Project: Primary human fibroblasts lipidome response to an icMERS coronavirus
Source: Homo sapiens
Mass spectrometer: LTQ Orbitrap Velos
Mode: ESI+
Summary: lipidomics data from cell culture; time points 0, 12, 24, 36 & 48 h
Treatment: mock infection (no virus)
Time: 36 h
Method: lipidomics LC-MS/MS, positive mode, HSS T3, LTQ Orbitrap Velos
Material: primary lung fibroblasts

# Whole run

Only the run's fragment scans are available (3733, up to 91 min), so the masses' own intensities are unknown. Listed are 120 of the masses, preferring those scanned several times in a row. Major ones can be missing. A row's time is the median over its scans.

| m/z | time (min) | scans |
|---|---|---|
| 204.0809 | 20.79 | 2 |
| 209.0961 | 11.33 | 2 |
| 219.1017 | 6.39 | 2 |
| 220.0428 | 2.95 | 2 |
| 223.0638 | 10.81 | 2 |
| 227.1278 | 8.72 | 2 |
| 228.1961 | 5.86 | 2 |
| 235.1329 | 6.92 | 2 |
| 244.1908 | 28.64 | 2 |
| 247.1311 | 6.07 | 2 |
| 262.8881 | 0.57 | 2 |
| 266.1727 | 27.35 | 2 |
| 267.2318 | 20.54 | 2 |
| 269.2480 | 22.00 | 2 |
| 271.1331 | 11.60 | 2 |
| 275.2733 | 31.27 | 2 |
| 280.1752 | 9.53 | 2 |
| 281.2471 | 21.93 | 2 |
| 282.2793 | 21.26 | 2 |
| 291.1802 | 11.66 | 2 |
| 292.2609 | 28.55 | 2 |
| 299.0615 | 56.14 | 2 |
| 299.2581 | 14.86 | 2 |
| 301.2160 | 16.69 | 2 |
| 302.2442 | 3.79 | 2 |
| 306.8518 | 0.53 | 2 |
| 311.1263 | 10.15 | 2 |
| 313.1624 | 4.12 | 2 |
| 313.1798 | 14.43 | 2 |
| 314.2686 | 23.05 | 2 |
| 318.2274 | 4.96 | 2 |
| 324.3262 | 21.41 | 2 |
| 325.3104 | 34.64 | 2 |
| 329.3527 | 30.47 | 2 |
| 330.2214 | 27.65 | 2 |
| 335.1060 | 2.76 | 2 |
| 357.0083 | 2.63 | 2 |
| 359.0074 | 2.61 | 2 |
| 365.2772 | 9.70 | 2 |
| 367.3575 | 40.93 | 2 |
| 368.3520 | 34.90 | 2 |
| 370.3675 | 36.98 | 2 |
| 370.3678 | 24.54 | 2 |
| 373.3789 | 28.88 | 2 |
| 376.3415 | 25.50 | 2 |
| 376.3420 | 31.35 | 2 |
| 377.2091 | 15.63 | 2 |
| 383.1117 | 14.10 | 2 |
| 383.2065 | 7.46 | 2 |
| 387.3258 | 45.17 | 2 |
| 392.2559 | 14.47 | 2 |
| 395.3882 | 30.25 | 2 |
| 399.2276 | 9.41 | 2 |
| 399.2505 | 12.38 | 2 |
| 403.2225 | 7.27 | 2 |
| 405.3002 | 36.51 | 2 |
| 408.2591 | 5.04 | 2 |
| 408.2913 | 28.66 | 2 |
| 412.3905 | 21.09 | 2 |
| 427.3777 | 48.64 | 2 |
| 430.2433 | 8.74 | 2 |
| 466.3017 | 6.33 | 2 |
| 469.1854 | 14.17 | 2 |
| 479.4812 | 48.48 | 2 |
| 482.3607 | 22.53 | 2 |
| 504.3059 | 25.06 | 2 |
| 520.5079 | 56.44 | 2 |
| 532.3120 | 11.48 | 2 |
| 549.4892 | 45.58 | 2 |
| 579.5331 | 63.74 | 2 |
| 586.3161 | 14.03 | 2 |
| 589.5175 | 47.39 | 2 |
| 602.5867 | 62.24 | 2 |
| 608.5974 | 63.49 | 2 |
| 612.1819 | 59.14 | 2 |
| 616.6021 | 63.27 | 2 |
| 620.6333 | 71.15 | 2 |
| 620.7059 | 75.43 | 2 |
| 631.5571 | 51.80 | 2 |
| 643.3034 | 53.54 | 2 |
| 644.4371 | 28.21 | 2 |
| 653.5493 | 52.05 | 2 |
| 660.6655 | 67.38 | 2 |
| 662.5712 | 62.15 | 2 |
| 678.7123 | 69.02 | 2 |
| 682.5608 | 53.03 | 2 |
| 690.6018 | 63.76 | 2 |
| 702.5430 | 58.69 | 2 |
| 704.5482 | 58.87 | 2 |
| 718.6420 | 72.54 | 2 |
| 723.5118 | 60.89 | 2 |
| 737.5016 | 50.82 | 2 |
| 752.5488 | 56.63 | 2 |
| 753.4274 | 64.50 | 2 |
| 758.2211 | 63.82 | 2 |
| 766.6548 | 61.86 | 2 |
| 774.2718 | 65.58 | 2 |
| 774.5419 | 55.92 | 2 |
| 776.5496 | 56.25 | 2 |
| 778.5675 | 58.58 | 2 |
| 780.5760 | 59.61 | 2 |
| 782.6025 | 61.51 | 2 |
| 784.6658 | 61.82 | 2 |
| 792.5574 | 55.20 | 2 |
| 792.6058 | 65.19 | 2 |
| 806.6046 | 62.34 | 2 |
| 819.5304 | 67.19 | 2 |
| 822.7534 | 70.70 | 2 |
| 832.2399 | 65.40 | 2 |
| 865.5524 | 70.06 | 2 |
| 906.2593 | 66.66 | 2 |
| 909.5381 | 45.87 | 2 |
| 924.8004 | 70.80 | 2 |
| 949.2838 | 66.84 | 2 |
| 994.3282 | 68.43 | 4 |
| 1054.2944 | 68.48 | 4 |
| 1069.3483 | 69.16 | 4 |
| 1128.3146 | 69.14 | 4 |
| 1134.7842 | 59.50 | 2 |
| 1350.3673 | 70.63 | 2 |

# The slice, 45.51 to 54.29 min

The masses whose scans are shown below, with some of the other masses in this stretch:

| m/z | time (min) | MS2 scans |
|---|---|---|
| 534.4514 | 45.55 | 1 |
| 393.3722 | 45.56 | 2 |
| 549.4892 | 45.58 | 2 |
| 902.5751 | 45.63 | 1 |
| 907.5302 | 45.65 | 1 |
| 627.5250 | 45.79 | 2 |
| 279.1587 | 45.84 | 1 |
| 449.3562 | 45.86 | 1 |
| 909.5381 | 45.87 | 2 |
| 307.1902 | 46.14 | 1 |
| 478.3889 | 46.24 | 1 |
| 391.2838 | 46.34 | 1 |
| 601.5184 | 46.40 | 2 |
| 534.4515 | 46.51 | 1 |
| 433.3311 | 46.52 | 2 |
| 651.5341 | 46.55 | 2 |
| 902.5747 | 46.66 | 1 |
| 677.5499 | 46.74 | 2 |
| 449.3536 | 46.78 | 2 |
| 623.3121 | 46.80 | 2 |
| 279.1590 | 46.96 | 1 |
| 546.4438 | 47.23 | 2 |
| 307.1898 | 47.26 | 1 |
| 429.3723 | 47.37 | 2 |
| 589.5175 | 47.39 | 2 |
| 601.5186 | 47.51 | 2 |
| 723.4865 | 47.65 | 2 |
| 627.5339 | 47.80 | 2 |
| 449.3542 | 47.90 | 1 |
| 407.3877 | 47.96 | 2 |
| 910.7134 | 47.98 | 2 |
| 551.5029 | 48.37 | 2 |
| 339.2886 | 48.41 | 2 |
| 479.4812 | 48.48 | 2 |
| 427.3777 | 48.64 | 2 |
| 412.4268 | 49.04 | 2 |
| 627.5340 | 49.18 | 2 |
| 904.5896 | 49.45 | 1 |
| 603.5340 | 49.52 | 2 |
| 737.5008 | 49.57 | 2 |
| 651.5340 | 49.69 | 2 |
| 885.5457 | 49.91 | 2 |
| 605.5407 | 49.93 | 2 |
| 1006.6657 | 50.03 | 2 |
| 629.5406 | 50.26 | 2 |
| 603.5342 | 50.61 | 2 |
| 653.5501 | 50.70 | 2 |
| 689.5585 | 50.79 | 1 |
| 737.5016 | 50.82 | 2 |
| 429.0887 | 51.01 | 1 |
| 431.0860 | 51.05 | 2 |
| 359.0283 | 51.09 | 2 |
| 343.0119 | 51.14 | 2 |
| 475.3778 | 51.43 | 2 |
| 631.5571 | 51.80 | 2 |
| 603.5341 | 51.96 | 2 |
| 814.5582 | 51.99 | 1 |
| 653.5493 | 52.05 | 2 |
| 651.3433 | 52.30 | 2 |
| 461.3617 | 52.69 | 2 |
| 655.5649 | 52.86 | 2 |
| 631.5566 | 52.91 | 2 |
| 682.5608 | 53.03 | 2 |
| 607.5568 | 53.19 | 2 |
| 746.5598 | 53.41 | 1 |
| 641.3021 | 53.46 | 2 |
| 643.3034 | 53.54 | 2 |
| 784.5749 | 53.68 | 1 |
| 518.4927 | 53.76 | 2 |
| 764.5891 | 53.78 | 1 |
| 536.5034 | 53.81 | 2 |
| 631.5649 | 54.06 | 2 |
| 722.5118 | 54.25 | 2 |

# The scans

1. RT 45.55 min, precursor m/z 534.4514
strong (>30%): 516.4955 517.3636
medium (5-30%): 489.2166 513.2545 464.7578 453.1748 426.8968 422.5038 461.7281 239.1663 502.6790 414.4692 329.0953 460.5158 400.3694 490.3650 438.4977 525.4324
Best ion formula, uncertain: C33H60NO4+. Some main peaks are unassigned, so the spectrum may be mixed.

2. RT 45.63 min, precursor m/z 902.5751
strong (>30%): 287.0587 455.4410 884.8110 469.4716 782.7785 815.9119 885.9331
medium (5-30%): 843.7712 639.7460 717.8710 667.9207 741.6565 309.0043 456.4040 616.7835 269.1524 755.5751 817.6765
Best ion formula, uncertain: C47H85NO13P+. This scan alone may not settle the call.

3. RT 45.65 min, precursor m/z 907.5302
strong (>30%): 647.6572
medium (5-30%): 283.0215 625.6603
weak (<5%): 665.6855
Ion formula C47H81NaO13P+; adduct and structure open. This scan alone may not settle the call. Some main peaks are unassigned, so the spectrum may be mixed.

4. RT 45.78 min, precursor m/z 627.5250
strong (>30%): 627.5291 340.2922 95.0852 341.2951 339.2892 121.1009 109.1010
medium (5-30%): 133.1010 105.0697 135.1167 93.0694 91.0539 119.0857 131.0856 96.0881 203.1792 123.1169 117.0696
By mass alone: 135.1167 C10H15+, 133.1010 C10H13+, 131.0856 C10H11+, 123.1169 C9H15+, 121.1009 C9H13+, 119.0857 C9H11+, 117.0696 C9H9+, 109.1010 C8H13+, 105.0697 C8H9+, 95.0852 C7H11+, 93.0694 C7H9+, 91.0539 C7H7+. Often a marker: 91.0539 (benzyl or tropylium); isomers are possible.

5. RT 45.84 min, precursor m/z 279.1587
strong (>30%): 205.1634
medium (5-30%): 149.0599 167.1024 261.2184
Best ion formula, uncertain: C16H23O4+. Some main peaks are unassigned, so the spectrum may be mixed.

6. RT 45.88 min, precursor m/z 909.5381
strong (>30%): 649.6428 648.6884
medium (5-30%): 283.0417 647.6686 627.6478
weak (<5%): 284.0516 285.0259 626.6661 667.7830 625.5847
Best ion formula, uncertain: C47H81NaO13P+. The selected precursor is its M+2 isotope peak.

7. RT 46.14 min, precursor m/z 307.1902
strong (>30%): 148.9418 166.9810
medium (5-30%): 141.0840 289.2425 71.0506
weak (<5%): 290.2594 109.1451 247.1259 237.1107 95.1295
Ion formula C18H27O4+; adduct and structure open. This scan alone may not settle the call. Some main peaks are unassigned, so the spectrum may be mixed.

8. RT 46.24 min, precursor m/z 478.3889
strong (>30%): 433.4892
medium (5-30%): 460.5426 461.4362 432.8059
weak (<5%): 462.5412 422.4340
Best ion formula, uncertain: C29H52NO4+. This scan alone may not settle the call. Some main peaks are unassigned, so the spectrum may be mixed.

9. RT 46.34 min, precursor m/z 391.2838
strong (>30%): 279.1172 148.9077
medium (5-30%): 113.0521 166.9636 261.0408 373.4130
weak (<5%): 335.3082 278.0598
Best ion formula, uncertain: C24H39O4+. This scan alone may not settle the call. Some main peaks are unassigned, so the spectrum may be mixed.

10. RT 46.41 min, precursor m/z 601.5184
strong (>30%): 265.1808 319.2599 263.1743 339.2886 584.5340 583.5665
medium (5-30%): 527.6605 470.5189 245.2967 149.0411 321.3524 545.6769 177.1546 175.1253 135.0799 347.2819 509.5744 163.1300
Best ion formula, uncertain: C39H69O4+.

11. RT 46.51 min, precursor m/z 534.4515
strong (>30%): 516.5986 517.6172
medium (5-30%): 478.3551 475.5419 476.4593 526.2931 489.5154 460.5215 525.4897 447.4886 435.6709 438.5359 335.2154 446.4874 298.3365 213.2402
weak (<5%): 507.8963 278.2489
Best ion formula, uncertain: C33H60NO4+. Some main peaks are unassigned, so the spectrum may be mixed.

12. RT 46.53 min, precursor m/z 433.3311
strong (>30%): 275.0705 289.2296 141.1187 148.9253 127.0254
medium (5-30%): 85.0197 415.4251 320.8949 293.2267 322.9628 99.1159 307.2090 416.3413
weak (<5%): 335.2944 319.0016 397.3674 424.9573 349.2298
Best ion formula, uncertain: C27H45O4+. This scan alone may not settle the call. Some main peaks are unassigned, so the spectrum may be mixed.

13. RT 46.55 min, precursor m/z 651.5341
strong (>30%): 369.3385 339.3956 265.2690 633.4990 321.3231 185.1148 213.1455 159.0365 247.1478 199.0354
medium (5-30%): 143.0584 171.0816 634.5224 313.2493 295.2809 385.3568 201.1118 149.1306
Best ion formula, uncertain: C43H71O4+. This scan alone may not settle the call.

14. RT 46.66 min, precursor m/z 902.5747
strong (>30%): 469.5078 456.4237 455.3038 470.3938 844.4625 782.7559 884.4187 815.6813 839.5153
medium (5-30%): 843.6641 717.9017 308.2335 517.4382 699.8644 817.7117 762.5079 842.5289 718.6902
Best ion formula, uncertain: C47H85NO13P+. Another ion of the same compound would help confirm this.

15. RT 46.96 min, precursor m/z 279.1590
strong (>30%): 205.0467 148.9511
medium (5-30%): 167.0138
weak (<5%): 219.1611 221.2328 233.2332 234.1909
Ion formula C16H23O4+; adduct and structure open. This scan alone may not settle the call. Some main peaks are unassigned, so the spectrum may be mixed.

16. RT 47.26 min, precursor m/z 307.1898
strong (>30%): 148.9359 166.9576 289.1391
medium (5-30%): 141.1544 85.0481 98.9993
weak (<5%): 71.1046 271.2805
Ion formula C18H27O4+; adduct and structure open. This scan alone may not settle the call. Some main peaks are unassigned, so the spectrum may be mixed.

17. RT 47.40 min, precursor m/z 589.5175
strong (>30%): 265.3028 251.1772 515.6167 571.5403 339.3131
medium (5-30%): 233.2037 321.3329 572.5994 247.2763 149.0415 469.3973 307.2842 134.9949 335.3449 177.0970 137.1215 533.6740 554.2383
Ion formula C38H69O4+; adduct and structure open. This scan alone may not settle the call.

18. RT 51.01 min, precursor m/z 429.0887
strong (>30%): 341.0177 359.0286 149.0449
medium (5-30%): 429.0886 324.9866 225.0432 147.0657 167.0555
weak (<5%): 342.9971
Likely siloxane background ion.

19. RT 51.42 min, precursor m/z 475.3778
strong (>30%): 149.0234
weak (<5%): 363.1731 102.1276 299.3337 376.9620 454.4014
Likely formula C30H50O4 ([M+H]+, ion C30H51O4+). Class: Benzene and substituted derivatives. This scan alone may not settle the call.
Peak assignments: 149.0234: C8H5O3+
Ranked candidates for C30H50O4 [M+H]+: Diundecyl phthalate, CCCCCCCCCCCOC(=O)c1ccccc1C(=O)OCCCCCCCCCCC, p=0.29 | bis(9-methyldecyl) benzene-1,2-dicarboxylate, CC(C)CCCCCCCCOC(=O)c1ccccc1C(=O)OCCCCCCCCC(C)C, p=0.10 | 2-docosoxycarbonylbenzoic acid, CCCCCCCCCCCCCCCCCCCCCCOC(=O)c1ccccc1C(=O)O, p=0.07 | 1-O-decyl 2-O-dodecyl benzene-1,2-dicarboxylate, CCCCCCCCCCCCOC(=O)c1ccccc1C(=O)OCCCCCCCCCC, p=0.04 | diundecan-2-yl benzene-1,2-dicarboxylate, CCCCCCCCCC(C)OC(=O)c1ccccc1C(=O)OC(C)CCCCCCCCC, p=0.04 | not listed, p=0.46

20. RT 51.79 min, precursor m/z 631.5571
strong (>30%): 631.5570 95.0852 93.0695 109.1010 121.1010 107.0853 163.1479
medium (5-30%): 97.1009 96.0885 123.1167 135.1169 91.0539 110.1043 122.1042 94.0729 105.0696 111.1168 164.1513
By mass alone: 163.1479 C12H19+, 135.1169 C10H15+, 123.1167 C9H15+, 121.1010 C9H13+, 111.1168 C8H15+, 109.1010 C8H13+, 107.0853 C8H11+, 105.0696 C8H9+, 97.1009 C7H13+, 95.0852 C7H11+, 93.0695 C7H9+, 91.0539 C7H7+. Often a marker: 91.0539 (benzyl or tropylium); isomers are possible. Formula candidates: C41H76O2P+, score 0.84. The first would be C41H75O2P as [M+H]+.

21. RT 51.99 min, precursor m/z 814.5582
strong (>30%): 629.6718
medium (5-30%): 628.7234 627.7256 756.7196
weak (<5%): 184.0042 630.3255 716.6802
Best ion formula, uncertain: C44H81NO10P+. Some main peaks are unassigned, so the spectrum may be mixed.

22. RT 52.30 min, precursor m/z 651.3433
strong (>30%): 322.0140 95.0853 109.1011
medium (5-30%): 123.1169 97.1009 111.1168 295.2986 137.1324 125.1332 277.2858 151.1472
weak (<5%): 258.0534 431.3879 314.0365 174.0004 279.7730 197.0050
By mass alone: 137.1324 C10H17+, 123.1169 C9H15+, 111.1168 C8H15+, 109.1011 C8H13+, 97.1009 C7H13+, 95.0853 C7H11+.

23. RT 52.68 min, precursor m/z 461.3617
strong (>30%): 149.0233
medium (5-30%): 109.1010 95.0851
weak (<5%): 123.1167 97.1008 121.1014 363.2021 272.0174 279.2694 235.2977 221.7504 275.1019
Likely formula C29H48O4 ([M+H]+, ion C29H49O4+). Class: Benzene and substituted derivatives.
Peak assignments: 95.0851: C7H11+ | 97.1008: C7H13+ | 109.1010: C8H13+ | 123.1167: C9H15+ | 149.0233: C8H5O3+
Ranked candidates for C29H48O4 [M+H]+: 1-O-decyl 2-O-undecyl benzene-1,2-dicarboxylate, CCCCCCCCCCCOC(=O)c1ccccc1C(=O)OCCCCCCCCCC, p=0.19 | 2-henicosoxycarbonylbenzoic acid, CCCCCCCCCCCCCCCCCCCCCOC(=O)c1ccccc1C(=O)O, p=0.07 | 1-O-decyl 2-O-(9-methyldecyl) benzene-1,2-dicarboxylate, CCCCCCCCCCOC(=O)c1ccccc1C(=O)OCCCCCCCCC(C)C, p=0.03 | not listed, p=0.71

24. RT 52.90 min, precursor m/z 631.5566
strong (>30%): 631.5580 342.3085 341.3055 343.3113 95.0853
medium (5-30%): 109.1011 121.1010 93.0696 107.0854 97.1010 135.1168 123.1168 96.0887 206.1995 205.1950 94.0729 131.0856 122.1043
By mass alone: 135.1168 C10H15+, 131.0856 C10H11+, 123.1168 C9H15+, 121.1010 C9H13+, 109.1011 C8H13+, 107.0854 C8H11+, 97.1010 C7H13+, 95.0853 C7H11+, 93.0696 C7H9+.

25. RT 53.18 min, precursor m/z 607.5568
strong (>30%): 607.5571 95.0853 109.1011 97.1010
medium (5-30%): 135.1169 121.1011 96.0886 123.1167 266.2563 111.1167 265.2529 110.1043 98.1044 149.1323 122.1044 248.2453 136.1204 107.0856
By mass alone: 149.1323 C11H17+, 135.1169 C10H15+, 123.1167 C9H15+, 121.1011 C9H13+, 111.1167 C8H15+, 109.1011 C8H13+, 107.0856 C8H11+, 97.1010 C7H13+, 95.0853 C7H11+.

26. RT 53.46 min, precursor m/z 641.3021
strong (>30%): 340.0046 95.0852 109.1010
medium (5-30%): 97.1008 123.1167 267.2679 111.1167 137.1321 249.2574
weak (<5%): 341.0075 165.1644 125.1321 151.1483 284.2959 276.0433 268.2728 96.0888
By mass alone: 137.1321 C10H17+, 123.1167 C9H15+, 111.1167 C8H15+, 109.1010 C8H13+, 97.1008 C7H13+, 95.0852 C7H11+.

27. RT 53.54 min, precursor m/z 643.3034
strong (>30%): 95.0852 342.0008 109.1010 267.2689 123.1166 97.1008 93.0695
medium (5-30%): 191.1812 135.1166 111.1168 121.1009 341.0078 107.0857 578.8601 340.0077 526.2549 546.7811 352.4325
By mass alone: 135.1166 C10H15+, 123.1166 C9H15+, 121.1009 C9H13+, 111.1168 C8H15+, 109.1010 C8H13+, 107.0857 C8H11+, 97.1008 C7H13+, 95.0852 C7H11+, 93.0695 C7H9+.

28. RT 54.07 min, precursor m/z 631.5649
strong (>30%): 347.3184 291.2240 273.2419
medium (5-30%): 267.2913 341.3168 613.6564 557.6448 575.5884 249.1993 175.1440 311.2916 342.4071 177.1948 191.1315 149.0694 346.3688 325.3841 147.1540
Ion formula C41H75O4+; adduct and structure open. This scan alone may not settle the call.

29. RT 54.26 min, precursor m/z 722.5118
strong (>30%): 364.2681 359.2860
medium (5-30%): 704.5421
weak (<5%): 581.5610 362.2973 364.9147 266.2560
Ion formula C41H73NO7P+; adduct and structure open. This scan alone may not settle the call.

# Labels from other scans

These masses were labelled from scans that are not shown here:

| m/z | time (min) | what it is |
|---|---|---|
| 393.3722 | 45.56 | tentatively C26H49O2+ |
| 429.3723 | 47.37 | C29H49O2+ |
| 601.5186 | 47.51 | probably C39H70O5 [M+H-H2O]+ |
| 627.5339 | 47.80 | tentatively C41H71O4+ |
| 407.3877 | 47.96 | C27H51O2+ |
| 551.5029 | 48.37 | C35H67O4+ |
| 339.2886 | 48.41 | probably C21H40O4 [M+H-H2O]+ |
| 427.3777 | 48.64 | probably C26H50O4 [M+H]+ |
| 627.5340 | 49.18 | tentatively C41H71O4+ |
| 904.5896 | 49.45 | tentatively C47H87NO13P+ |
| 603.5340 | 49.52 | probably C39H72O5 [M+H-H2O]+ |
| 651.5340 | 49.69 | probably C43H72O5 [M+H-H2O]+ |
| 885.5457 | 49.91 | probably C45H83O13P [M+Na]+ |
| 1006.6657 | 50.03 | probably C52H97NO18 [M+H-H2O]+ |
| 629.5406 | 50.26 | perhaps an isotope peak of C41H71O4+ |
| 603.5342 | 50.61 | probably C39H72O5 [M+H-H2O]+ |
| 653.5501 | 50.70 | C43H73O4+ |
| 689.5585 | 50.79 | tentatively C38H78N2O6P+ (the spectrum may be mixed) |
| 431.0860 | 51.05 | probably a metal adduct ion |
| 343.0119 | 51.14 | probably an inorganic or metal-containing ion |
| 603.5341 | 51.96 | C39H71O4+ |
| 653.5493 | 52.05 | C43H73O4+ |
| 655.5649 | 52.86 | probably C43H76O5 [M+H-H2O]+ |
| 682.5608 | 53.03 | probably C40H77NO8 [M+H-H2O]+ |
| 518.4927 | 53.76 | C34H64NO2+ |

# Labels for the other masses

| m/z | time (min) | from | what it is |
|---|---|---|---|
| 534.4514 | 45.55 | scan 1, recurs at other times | tentatively C33H60NO4+ (the spectrum may be mixed) (perhaps background, or a peak's tail) |
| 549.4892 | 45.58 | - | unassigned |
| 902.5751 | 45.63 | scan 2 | tentatively C47H85NO13P+ |
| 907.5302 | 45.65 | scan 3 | probably C47H81NaO13P+ (the spectrum may be mixed) |
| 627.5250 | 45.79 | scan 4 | unassigned |
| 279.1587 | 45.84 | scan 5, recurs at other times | tentatively C16H23O4+ (the spectrum may be mixed) (perhaps background, or a peak's tail) |
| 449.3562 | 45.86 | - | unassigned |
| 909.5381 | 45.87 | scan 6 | perhaps an isotope peak of C47H81NaO13P+ |
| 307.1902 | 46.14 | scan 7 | probably C18H27O4+ (the spectrum may be mixed) |
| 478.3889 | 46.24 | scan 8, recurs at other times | tentatively C29H52NO4+ (the spectrum may be mixed) (perhaps background, or a peak's tail) |
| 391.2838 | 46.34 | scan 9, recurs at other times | tentatively C24H39O4+ (the spectrum may be mixed) (perhaps background, or a peak's tail) |
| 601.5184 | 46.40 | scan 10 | tentatively C39H69O4+ |
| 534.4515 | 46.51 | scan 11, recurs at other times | tentatively C33H60NO4+ (the spectrum may be mixed) (perhaps background, or a peak's tail) |
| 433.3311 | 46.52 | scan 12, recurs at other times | tentatively C27H45O4+ (the spectrum may be mixed) (perhaps background, or a peak's tail) |
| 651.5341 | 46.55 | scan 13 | tentatively C43H71O4+ |
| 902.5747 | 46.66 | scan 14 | tentatively C47H85NO13P+ |
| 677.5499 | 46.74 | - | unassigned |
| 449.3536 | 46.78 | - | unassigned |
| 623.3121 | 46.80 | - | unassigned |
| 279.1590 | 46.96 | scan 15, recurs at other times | probably C16H23O4+ (the spectrum may be mixed) (perhaps background, or a peak's tail) |
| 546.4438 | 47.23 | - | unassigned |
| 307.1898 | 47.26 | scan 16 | probably C18H27O4+ (the spectrum may be mixed) |
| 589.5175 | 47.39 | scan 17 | probably C38H69O4+ |
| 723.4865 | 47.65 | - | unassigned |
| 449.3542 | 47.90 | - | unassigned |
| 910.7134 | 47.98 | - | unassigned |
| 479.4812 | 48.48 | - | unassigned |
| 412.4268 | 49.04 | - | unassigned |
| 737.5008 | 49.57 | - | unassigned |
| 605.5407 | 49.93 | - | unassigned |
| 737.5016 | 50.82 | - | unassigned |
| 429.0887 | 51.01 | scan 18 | probably a siloxane background ion |
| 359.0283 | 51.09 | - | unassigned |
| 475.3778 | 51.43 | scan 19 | probably C30H50O4 [M+H]+ |
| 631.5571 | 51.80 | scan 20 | unassigned |
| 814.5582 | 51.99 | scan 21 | tentatively C44H81NO10P+ (the spectrum may be mixed) |
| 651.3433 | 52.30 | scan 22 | unassigned |
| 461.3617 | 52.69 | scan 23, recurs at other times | probably C29H48O4 [M+H]+ (perhaps background, or a peak's tail) |
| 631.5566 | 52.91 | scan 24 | unassigned |
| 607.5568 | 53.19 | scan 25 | unassigned |
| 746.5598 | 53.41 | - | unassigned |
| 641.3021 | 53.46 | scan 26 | unassigned |
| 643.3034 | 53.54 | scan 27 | unassigned |
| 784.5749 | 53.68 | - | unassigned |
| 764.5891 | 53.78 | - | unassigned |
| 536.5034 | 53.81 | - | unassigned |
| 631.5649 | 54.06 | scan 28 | probably C41H75O4+ |
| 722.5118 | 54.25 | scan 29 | probably C41H73NO7P+ |